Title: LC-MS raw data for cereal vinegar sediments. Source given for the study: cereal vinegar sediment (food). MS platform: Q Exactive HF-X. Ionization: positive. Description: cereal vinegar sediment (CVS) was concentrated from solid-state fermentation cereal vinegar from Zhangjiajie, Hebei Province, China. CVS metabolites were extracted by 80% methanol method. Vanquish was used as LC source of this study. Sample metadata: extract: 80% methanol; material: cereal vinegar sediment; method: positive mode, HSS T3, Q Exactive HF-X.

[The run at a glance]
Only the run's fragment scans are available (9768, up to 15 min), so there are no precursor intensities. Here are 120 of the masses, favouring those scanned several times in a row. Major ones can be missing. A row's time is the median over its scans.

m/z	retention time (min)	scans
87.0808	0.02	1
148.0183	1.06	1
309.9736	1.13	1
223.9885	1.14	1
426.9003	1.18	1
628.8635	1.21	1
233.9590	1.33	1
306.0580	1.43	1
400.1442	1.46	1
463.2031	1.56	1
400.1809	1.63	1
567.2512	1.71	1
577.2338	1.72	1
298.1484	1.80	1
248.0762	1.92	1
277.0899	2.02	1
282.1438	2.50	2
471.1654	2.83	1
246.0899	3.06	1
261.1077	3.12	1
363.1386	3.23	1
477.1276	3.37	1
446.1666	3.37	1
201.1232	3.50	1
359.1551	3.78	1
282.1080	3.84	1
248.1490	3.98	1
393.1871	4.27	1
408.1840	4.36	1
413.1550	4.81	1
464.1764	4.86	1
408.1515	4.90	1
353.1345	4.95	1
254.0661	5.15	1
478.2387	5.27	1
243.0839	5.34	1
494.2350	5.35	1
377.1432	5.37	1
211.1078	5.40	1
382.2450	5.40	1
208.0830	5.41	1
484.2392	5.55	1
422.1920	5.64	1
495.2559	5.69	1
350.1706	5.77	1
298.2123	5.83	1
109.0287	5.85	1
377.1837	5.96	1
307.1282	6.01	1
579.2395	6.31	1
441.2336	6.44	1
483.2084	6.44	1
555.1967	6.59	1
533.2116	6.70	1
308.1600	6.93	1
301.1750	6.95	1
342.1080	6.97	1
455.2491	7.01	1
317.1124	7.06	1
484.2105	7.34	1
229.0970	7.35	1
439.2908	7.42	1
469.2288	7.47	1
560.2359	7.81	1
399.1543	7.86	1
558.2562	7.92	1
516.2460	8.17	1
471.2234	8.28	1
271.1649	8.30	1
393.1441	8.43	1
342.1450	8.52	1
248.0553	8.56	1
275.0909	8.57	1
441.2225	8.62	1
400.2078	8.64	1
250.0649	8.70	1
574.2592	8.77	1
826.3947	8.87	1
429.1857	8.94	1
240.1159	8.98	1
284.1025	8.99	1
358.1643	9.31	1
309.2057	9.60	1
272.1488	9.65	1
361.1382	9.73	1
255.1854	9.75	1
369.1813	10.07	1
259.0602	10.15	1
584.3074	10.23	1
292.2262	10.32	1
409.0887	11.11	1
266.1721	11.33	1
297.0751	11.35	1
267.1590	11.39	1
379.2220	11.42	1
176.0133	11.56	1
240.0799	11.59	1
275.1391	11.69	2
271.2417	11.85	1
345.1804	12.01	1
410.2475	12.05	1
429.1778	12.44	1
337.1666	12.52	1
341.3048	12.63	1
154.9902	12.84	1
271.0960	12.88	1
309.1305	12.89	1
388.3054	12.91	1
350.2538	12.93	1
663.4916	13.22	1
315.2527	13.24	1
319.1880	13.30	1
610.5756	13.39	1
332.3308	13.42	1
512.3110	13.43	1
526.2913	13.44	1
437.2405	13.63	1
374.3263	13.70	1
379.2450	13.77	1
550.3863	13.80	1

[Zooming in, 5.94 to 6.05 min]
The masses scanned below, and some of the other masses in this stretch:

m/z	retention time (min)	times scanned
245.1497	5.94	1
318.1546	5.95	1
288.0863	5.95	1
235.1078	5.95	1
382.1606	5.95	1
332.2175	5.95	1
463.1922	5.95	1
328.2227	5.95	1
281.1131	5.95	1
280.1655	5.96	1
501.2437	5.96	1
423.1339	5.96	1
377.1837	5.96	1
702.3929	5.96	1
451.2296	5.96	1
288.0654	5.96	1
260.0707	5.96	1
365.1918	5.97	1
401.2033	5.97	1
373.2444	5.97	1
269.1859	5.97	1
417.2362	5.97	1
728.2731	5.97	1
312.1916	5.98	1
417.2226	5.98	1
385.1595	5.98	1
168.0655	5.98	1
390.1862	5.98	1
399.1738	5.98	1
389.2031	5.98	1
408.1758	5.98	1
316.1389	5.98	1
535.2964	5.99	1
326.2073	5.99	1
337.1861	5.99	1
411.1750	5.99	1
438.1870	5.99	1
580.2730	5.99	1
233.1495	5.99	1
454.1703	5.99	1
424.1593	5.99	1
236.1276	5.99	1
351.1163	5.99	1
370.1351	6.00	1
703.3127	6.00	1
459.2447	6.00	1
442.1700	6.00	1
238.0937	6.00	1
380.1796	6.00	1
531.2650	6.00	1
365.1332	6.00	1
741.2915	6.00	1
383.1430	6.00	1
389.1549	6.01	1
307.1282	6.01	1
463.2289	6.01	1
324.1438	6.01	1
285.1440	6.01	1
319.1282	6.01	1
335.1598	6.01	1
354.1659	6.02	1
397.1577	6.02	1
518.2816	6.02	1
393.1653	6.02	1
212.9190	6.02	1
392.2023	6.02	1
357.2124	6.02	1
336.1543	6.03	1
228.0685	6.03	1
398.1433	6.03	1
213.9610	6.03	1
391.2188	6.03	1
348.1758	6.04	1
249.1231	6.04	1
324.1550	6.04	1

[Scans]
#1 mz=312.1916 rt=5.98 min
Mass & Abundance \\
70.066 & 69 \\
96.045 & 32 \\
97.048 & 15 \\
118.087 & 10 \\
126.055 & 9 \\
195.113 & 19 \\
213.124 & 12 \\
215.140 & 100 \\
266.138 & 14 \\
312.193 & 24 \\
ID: [M+H]+ of C15H25N3O4; a weak lead is Pro-Pro-Val, CC(C)C(NC(=O)C1CCCN1C(=O)C1CCCN1)C(=O)O or something close to it. (p = 0.52).
Peaks:
312.193: C15H26N3O4+ precursor
215.140: C10H19N2O3+ (C5H7NO lost)
213.124: C10H17N2O3+ (C5H9NO lost)
195.113: C10H15N2O2+
126.055: C6H8NO2+
118.087: C5H12NO2+
96.045: C5H6NO+
70.066: C4H8N+
Structure candidates for C15H25N3O4 [M+H]+, most likely first:
Pro-Pro-Val, CC(C)C(NC(=O)C1CCCN1C(=O)C1CCCN1)C(=O)O: 0.37
none of these: 0.63

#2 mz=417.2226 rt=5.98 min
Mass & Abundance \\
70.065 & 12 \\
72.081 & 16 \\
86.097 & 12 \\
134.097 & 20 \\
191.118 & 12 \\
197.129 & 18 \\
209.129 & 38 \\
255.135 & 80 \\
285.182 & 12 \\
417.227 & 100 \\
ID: Losses from the precursor: C5H8O4 to 285.182. Tentative formulas, best first: C19H33N2O8+ 0.73. Under C19H33N2O8+: assigned ions: 285.182 C14H25N2O4+, 255.135 C12H19N2O4+, 209.129 C11H17N2O2+, 197.129 C10H17N2O2+, 191.118 C11H15N2O+, 134.097 C9H12N+, 86.097 C5H12N+, 72.081 C4H10N+, 70.065 C4H8N+. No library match.

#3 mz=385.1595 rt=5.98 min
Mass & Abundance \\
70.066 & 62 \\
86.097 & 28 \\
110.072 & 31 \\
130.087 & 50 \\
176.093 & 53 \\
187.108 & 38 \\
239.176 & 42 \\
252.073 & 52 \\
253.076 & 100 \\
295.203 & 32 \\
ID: Fragments with one fitting formula: 130.087 C6H12NO2+, 110.072 C5H8N3+, 86.097 C5H12N+. Commonly read as 110.072 (histidine immonium), 86.097 (leucine or isoleucine immonium), though other structures fit. No confident formula. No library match.

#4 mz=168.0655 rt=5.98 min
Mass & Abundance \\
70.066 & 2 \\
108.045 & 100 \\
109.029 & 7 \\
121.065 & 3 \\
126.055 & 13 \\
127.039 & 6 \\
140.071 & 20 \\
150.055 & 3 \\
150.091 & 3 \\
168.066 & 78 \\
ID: The ion is C8H10NO3+. (p = 1.00).
Peaks:
168.066: C8H10NO3+ precursor
140.071: C7H10NO2+ (CO lost)
127.039: C6H7O3+ (C2H3N lost)
126.055: C6H8NO2+ (C2H2O lost)
109.029: C6H5O2+ (C2H5NO lost)
108.045: C6H6NO+ (C2H4O2 lost)

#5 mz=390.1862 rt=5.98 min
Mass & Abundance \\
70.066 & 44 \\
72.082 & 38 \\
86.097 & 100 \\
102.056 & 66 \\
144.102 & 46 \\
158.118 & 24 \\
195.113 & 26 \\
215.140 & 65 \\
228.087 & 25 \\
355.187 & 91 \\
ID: C16H28N3O8+; most likely C16H27N3O8 as [M+H]+. No structure assigned. (p = 0.97).
Peaks:
228.087: C10H14NO5+
215.140: C10H19N2O3+
195.113: C10H15N2O2+
158.118: C8H16NO2+
144.102: C7H14NO2+
102.056: C4H8NO2+
86.097: C5H12N+
72.082: C4H10N+
70.066: C4H8N+

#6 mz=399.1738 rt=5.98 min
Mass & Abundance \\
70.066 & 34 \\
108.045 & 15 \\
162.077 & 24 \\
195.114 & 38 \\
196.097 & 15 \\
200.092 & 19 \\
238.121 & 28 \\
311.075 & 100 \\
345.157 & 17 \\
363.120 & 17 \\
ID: Fragments with one fitting formula: 162.077 C6H12NO4+, 108.045 C6H6NO+. No confident formula. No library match.

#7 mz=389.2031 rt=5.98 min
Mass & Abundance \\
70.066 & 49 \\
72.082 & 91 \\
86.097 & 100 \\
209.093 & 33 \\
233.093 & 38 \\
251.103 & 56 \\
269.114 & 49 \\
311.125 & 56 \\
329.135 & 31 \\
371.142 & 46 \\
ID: Fragments with one fitting formula: 86.097 C5H12N+, 72.082 C4H10N+. Commonly read as 86.097 (leucine or isoleucine immonium), though other structures fit. No confident formula. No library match.

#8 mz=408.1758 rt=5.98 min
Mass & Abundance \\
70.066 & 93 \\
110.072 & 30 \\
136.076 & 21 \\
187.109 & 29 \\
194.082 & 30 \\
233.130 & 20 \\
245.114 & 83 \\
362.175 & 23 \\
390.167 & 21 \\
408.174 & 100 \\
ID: Losses from the precursor: H2O to 390.167. Fragments with one fitting formula: 136.076 C8H10NO+, 110.072 C5H8N3+. Commonly read as 136.076 (tyrosine immonium), 110.072 (histidine immonium), though other structures fit. No confident formula. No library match.

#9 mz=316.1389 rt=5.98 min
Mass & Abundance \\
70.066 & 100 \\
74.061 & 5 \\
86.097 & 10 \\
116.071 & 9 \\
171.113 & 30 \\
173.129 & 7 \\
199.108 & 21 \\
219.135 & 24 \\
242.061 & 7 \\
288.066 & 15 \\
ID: Ion formula probably C14H22NO7+. Another ion of the same compound would help confirm this. (p = 0.73).
Peaks:
116.071: C5H10NO2+
86.097: C5H12N+
74.061: C3H8NO+
70.066: C4H8N+

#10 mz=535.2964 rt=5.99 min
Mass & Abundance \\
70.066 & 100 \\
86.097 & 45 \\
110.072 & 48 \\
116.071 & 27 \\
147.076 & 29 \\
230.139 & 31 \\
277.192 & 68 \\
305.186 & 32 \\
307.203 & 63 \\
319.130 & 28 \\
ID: Fragments with one fitting formula: 116.071 C5H10NO2+, 110.072 C5H8N3+, 86.097 C5H12N+, 70.066 C4H8N+. Commonly read as 110.072 (histidine immonium), 86.097 (leucine or isoleucine immonium), 70.066 (proline immonium), though other structures fit. No confident formula. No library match.

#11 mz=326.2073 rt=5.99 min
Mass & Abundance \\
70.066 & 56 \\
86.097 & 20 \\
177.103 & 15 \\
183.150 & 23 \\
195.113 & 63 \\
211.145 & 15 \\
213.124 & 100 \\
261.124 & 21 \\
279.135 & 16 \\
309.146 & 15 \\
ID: C16H28N3O4+; most likely C16H27N3O4 as [M+H]+. No structure assigned. (p = 1.00).
Peaks:
213.124: C10H17N2O3+
211.145: C11H19N2O2+
195.113: C10H15N2O2+
183.150: C10H19N2O+
177.103: C10H13N2O+
86.097: C5H12N+
70.066: C4H8N+

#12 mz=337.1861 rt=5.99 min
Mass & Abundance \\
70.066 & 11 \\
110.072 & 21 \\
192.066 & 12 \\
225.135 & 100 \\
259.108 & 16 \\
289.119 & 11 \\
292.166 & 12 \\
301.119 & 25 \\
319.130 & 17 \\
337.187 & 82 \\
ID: Losses from the precursor: CH3NO to 292.166. Tentative formulas, best first: C16H25N4O4+ 0.82. If right, neutral C16H24N4O4, [M+H]+. Under C16H25N4O4+: fragment formulas: 259.108 C14H15N2O3+, 225.135 C10H17N4O2+, 192.066 C10H10NO3+, 110.072 C5H8N3+, 70.066 C4H8N+. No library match.

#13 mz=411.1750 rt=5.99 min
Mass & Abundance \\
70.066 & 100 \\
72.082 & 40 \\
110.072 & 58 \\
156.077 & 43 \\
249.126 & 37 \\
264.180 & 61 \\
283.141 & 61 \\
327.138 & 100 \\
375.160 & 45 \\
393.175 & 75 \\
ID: Fragments with one fitting formula: 156.077 C6H10N3O2+, 110.072 C5H8N3+, 72.082 C4H10N+, 70.066 C4H8N+. Commonly read as 110.072 (histidine immonium), 70.066 (proline immonium), though other structures fit. No confident formula. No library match.

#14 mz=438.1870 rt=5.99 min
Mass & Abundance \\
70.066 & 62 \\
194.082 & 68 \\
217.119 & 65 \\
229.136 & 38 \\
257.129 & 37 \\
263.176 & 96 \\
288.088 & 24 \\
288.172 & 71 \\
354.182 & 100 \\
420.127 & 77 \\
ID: Fragments with one fitting formula: 70.066 C4H8N+. Commonly read as 70.066 (proline immonium), though other structures fit. No confident formula. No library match.

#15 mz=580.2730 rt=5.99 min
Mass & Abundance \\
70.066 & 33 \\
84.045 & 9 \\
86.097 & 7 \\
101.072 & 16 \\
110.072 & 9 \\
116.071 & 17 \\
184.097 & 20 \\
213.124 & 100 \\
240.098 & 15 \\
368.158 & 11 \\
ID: Fragments with one fitting formula: 116.071 C5H10NO2+, 110.072 C5H8N3+, 101.072 C4H9N2O+, 86.097 C5H12N+, 84.045 C4H6NO+, 70.066 C4H8N+. Commonly read as 70.066 (proline immonium), though other structures fit. No confident formula. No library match.

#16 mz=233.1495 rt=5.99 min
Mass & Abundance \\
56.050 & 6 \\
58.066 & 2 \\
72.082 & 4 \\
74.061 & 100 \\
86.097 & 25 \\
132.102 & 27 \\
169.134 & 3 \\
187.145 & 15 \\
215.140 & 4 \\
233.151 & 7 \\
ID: The ion is C10H21N2O4+. (p = 1.00). Likely class: Carboxylic acids and derivatives.
Peaks:
233.151: C10H21N2O4+ precursor
215.140: C10H19N2O3+ (H2O lost)
187.145: C9H19N2O2+ (CH2O2 lost)
132.102: C6H14NO2+
86.097: C5H12N+
74.061: C3H8NO+
56.050: C3H6N+

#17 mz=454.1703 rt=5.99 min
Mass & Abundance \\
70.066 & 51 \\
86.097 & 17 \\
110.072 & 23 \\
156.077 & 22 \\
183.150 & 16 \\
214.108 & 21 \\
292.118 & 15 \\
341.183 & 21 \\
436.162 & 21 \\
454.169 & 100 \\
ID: Losses from the precursor: H2O to 436.162, C6H10O5 to 292.118. Fragments with one fitting formula: 156.077 C6H10N3O2+, 110.072 C5H8N3+, 86.097 C5H12N+, 70.066 C4H8N+. Commonly read as 110.072 (histidine immonium), 86.097 (leucine or isoleucine immonium), 70.066 (proline immonium), though other structures fit. No confident formula. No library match.

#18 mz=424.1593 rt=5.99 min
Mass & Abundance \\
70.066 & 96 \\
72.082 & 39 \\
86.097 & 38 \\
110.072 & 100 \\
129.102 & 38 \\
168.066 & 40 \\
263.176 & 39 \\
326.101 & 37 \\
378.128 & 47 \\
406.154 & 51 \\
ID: Fragments with one fitting formula: 168.066 C8H10NO3+, 129.102 C6H13N2O+, 110.072 C5H8N3+, 86.097 C5H12N+, 72.082 C4H10N+, 70.066 C4H8N+. Commonly read as 110.072 (histidine immonium), 86.097 (leucine or isoleucine immonium), 70.066 (proline immonium), though other structures fit. No confident formula. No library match.

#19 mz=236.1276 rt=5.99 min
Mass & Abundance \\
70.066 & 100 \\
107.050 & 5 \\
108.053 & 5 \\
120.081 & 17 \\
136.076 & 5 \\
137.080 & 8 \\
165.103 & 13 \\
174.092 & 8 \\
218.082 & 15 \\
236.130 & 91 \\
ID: C13H18NO3+; most likely C13H17NO3 as [M+H]+. No structure assigned. (p = 0.86).
Peaks:
236.130: C13H18NO3+ precursor
174.092: C11H12NO+ (C2H6O2 lost)
136.076: C8H10NO+
120.081: C8H10N+
107.050: C7H7O+
70.066: C4H8N+

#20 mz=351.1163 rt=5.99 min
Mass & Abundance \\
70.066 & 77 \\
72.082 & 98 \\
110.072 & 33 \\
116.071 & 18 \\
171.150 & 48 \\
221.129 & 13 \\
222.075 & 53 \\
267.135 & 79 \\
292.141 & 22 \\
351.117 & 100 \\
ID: Ion formula probably C14H20N2NaO7+. Another ion of the same compound would help confirm this. (p = 0.81).
Peaks:
351.117: C14H20N2NaO7+ precursor
267.135: C13H19N2O4+ (CHNaO3 lost)
222.075: C9H13NNaO4+
221.129: C12H17N2O2+
116.071: C5H10NO2+
72.082: C4H10N+
70.066: C4H8N+

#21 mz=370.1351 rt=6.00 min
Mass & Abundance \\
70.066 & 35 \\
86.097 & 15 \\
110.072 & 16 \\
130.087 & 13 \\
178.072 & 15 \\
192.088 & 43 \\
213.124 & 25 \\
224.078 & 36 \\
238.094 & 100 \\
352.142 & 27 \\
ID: Losses from the precursor: C5H8O4 to 238.094, C6H10O4 to 224.078. Fragments with one fitting formula: 130.087 C6H12NO2+, 110.072 C5H8N3+, 86.097 C5H12N+. Commonly read as 110.072 (histidine immonium), though other structures fit. Tentative formulas, best first: C14H20N5O7+ 0.19. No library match.

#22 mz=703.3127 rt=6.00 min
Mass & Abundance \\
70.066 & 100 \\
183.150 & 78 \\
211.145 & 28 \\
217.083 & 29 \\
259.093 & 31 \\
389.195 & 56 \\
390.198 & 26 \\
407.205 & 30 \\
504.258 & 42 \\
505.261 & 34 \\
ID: Fragments with one fitting formula: 70.066 C4H8N+. Commonly read as 70.066 (proline immonium), though other structures fit. No confident formula. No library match.

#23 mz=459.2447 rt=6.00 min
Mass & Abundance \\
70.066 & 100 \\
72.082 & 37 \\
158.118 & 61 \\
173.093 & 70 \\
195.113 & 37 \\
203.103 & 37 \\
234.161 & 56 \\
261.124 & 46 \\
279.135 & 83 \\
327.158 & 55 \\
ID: Fragments with one fitting formula: 173.093 C7H13N2O3+, 158.118 C8H16NO2+, 70.066 C4H8N+. Commonly read as 70.066 (proline immonium), though other structures fit. No confident formula. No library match.

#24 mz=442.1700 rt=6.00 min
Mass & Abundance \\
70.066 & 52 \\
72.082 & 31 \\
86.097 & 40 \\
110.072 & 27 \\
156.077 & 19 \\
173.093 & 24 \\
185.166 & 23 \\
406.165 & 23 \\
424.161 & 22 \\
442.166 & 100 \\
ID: Losses from the precursor: H2O to 424.161. Fragments with one fitting formula: 173.093 C7H13N2O3+, 156.077 C6H10N3O2+, 110.072 C5H8N3+, 86.097 C5H12N+, 72.082 C4H10N+. Commonly read as 110.072 (histidine immonium), 86.097 (leucine or isoleucine immonium), though other structures fit. No confident formula. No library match.

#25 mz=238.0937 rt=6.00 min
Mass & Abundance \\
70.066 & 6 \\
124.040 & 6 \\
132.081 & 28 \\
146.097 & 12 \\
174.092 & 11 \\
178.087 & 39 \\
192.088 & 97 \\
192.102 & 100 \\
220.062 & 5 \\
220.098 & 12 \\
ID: Fragments with one fitting formula: 146.097 C10H12N+, 132.081 C9H10N+, 70.066 C4H8N+. No confident formula. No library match.

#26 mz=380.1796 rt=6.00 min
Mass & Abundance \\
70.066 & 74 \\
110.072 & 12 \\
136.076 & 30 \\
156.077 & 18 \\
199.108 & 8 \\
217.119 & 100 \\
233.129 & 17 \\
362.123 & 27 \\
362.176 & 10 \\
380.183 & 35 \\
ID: Fragments with one fitting formula: 156.077 C6H10N3O2+, 136.076 C8H10NO+, 110.072 C5H8N3+, 70.066 C4H8N+. Commonly read as 136.076 (tyrosine immonium), 70.066 (proline immonium), though other structures fit. No confident formula. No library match.

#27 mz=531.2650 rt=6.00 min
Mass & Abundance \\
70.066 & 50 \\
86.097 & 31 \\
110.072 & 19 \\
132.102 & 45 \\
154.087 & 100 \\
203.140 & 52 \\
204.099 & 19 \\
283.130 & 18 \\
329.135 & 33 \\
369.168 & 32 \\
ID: Fragments with one fitting formula: 154.087 C8H12NO2+, 132.102 C6H14NO2+, 110.072 C5H8N3+, 86.097 C5H12N+, 70.066 C4H8N+. Commonly read as 110.072 (histidine immonium), 86.097 (leucine or isoleucine immonium), 70.066 (proline immonium), though other structures fit. No confident formula. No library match.

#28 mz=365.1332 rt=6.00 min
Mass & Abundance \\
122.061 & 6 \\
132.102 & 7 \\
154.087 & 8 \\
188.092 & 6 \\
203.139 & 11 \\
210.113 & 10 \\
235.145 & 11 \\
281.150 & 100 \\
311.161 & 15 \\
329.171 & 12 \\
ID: Fragments with one fitting formula: 154.087 C8H12NO2+, 132.102 C6H14NO2+, 122.061 C7H8NO+. Tentative formulas, best first: C17H21N2O7+ 0.32. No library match.

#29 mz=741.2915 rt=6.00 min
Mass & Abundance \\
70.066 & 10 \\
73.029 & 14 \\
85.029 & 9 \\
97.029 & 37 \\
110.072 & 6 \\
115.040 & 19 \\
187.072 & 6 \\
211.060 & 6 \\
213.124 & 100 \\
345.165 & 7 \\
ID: Fragments with one fitting formula: 115.040 C5H7O3+, 110.072 C5H8N3+, 97.029 C5H5O2+, 85.029 C4H5O2+. Tentative formulas, best first: C30H49N2O19+ 0.34. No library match.

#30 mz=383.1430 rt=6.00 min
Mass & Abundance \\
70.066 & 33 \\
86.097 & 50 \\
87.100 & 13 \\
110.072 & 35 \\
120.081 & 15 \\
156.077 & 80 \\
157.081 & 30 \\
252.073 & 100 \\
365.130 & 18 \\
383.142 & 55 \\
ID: Fragments with one fitting formula: 156.077 C6H10N3O2+, 120.081 C8H10N+, 110.072 C5H8N3+, 86.097 C5H12N+, 70.066 C4H8N+. Commonly read as 120.081 (phenylalanine immonium), 110.072 (histidine immonium), 86.097 (leucine or isoleucine immonium), though other structures fit. No confident formula. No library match.

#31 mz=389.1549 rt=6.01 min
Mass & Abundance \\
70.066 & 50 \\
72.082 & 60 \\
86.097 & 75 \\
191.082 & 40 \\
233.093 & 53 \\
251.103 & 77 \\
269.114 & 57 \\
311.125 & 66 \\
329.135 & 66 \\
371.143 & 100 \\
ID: Losses from the precursor: C2H4O2 to 329.135. Fragments with one fitting formula: 86.097 C5H12N+, 72.082 C4H10N+, 70.066 C4H8N+. Commonly read as 86.097 (leucine or isoleucine immonium), 70.066 (proline immonium), though other structures fit. No confident formula. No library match.

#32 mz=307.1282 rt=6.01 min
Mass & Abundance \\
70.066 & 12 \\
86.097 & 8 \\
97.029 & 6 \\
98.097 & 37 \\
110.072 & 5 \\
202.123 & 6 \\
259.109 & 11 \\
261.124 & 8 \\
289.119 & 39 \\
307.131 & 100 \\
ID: Ion formula probably C15H19N2O5+. (p = 0.72).
Peaks:
307.131: C15H19N2O5+ precursor
289.119: C15H17N2O4+ (H2O lost)
261.124: C14H17N2O3+ (CH2O2 lost)
259.109: C14H15N2O3+ (CH4O2 lost)
202.123: C13H16NO+
98.097: C6H12N+
97.029: C5H5O2+
86.097: C5H12N+
70.066: C4H8N+

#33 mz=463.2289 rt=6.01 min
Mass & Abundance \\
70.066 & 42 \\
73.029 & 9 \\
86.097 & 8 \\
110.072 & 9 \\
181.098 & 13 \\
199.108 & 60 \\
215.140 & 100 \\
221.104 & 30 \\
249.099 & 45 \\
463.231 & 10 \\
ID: C21H31N6O6+; most likely C21H30N6O6 as [M+H]+. No structure assigned. (p = 0.74).
Peaks:
463.231: C21H31N6O6+ precursor
249.099: C11H13N4O3+
221.104: C10H13N4O2+
215.140: C10H19N2O3+
199.108: C9H15N2O3+
181.098: C9H13N2O2+
110.072: C5H8N3+
86.097: C5H12N+
73.029: C3H5O2+
70.066: C4H8N+
Structure candidates for C21H30N6O6 [M+H]+, most likely first:
O=C(O)CCCCNC(=O)C1CCCN1C(=O)C(Cc1cnc[nH]1)NC(=O)C1CCC(=O)N1: 0.20
CC(C)C(NC(=O)C1CCCN1C(=O)C(Cc1cnc[nH]1)NC(=O)C1CCC(=O)N1)C(=O)O (in silico): 0.11
none of these: 0.69

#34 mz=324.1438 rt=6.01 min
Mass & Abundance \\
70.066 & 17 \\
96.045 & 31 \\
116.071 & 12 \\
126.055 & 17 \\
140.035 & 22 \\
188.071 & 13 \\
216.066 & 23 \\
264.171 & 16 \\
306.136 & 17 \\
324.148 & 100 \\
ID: Fragments with one fitting formula: 140.035 C6H6NO3+, 126.055 C6H8NO2+, 116.071 C5H10NO2+, 96.045 C5H6NO+, 70.066 C4H8N+. Commonly read as 70.066 (proline immonium), though other structures fit. No confident formula. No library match.

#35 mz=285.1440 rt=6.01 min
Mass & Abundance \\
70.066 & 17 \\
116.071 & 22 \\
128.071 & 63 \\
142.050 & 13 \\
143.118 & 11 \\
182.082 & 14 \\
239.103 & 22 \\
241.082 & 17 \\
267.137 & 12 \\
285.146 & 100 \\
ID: The ion is C13H21N2O5+. (p = 0.99).
Peaks:
285.146: C13H21N2O5+ precursor
241.082: C10H13N2O5+ (C3H8 lost)
239.103: C11H15N2O4+ (C2H6O lost)
182.082: C9H12NO3+
143.118: C7H15N2O+
142.050: C6H8NO3+
128.071: C6H10NO2+
116.071: C5H10NO2+
70.066: C4H8N+

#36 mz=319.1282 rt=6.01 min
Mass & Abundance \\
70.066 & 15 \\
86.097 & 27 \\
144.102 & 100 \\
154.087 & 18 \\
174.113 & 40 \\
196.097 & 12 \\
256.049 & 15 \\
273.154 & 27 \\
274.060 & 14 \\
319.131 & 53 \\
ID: Ion formula probably C16H19N2O5+. The call may need more than this one scan. (p = 0.60).
Peaks:
319.131: C16H19N2O5+ precursor
196.097: C10H14NO3+
154.087: C8H12NO2+
144.102: C7H14NO2+
86.097: C5H12N+
70.066: C4H8N+

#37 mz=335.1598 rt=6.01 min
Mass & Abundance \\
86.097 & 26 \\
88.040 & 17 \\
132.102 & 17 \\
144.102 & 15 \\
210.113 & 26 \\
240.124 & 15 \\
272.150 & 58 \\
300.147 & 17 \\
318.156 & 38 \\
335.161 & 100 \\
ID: Fragments with one fitting formula: 144.102 C7H14NO2+, 132.102 C6H14NO2+, 88.040 C3H6NO2+, 86.097 C5H12N+. Commonly read as 86.097 (leucine or isoleucine immonium), though other structures fit. No confident formula. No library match.

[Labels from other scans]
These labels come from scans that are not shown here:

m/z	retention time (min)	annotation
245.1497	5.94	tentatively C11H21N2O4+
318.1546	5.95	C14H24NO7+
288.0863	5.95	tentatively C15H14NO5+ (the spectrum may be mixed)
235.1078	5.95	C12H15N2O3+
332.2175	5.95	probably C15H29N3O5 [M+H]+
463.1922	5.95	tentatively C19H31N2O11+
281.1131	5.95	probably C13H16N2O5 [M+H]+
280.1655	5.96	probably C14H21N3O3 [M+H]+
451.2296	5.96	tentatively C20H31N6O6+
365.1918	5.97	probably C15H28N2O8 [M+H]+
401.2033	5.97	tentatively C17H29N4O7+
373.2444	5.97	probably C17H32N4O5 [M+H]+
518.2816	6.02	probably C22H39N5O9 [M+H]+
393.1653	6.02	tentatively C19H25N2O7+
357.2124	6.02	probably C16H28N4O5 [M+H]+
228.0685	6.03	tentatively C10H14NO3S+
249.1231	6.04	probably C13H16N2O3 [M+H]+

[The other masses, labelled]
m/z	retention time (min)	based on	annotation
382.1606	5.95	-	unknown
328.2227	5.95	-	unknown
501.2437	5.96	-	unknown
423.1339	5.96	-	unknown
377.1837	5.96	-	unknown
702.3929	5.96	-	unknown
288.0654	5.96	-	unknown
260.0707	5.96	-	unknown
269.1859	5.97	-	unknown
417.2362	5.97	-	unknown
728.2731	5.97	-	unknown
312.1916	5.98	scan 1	tentatively Pro-Pro-Val or an isomer, C15H25N3O4 [M+H]+
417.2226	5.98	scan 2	unknown
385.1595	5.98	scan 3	unknown
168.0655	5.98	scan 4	C8H10NO3+
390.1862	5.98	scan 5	probably C16H27N3O8 [M+H]+
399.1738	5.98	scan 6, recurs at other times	unknown (perhaps background, or a peak's tail)
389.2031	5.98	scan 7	unknown
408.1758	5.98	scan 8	unknown
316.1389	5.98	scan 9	tentatively C14H22NO7+
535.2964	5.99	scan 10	unknown
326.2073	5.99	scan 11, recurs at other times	probably C16H27N3O4 [M+H]+ (perhaps background, or a peak's tail)
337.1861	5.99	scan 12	unknown
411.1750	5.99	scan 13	unknown
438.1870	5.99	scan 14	unknown
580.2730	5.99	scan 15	unknown
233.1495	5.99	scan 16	C10H21N2O4+
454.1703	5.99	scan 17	unknown
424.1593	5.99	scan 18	unknown
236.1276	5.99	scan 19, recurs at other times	probably C13H17NO3 [M+H]+ (perhaps background, or a peak's tail)
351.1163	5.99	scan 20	tentatively C14H20N2NaO7+
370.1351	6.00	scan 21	unknown
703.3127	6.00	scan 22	unknown
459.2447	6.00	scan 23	unknown
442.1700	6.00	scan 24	unknown
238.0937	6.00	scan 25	unknown
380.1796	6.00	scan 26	unknown
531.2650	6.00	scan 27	unknown
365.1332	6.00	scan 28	unknown
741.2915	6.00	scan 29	unknown
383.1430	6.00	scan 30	unknown
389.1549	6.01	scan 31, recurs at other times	unknown (perhaps background, or a peak's tail)
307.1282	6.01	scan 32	tentatively C15H19N2O5+
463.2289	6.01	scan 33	probably C21H30N6O6 [M+H]+
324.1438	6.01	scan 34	unknown
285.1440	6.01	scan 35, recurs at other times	C13H21N2O5+ (perhaps background, or a peak's tail)
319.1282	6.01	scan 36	tentatively C16H19N2O5+
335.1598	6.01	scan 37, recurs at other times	unknown (perhaps background, or a peak's tail)
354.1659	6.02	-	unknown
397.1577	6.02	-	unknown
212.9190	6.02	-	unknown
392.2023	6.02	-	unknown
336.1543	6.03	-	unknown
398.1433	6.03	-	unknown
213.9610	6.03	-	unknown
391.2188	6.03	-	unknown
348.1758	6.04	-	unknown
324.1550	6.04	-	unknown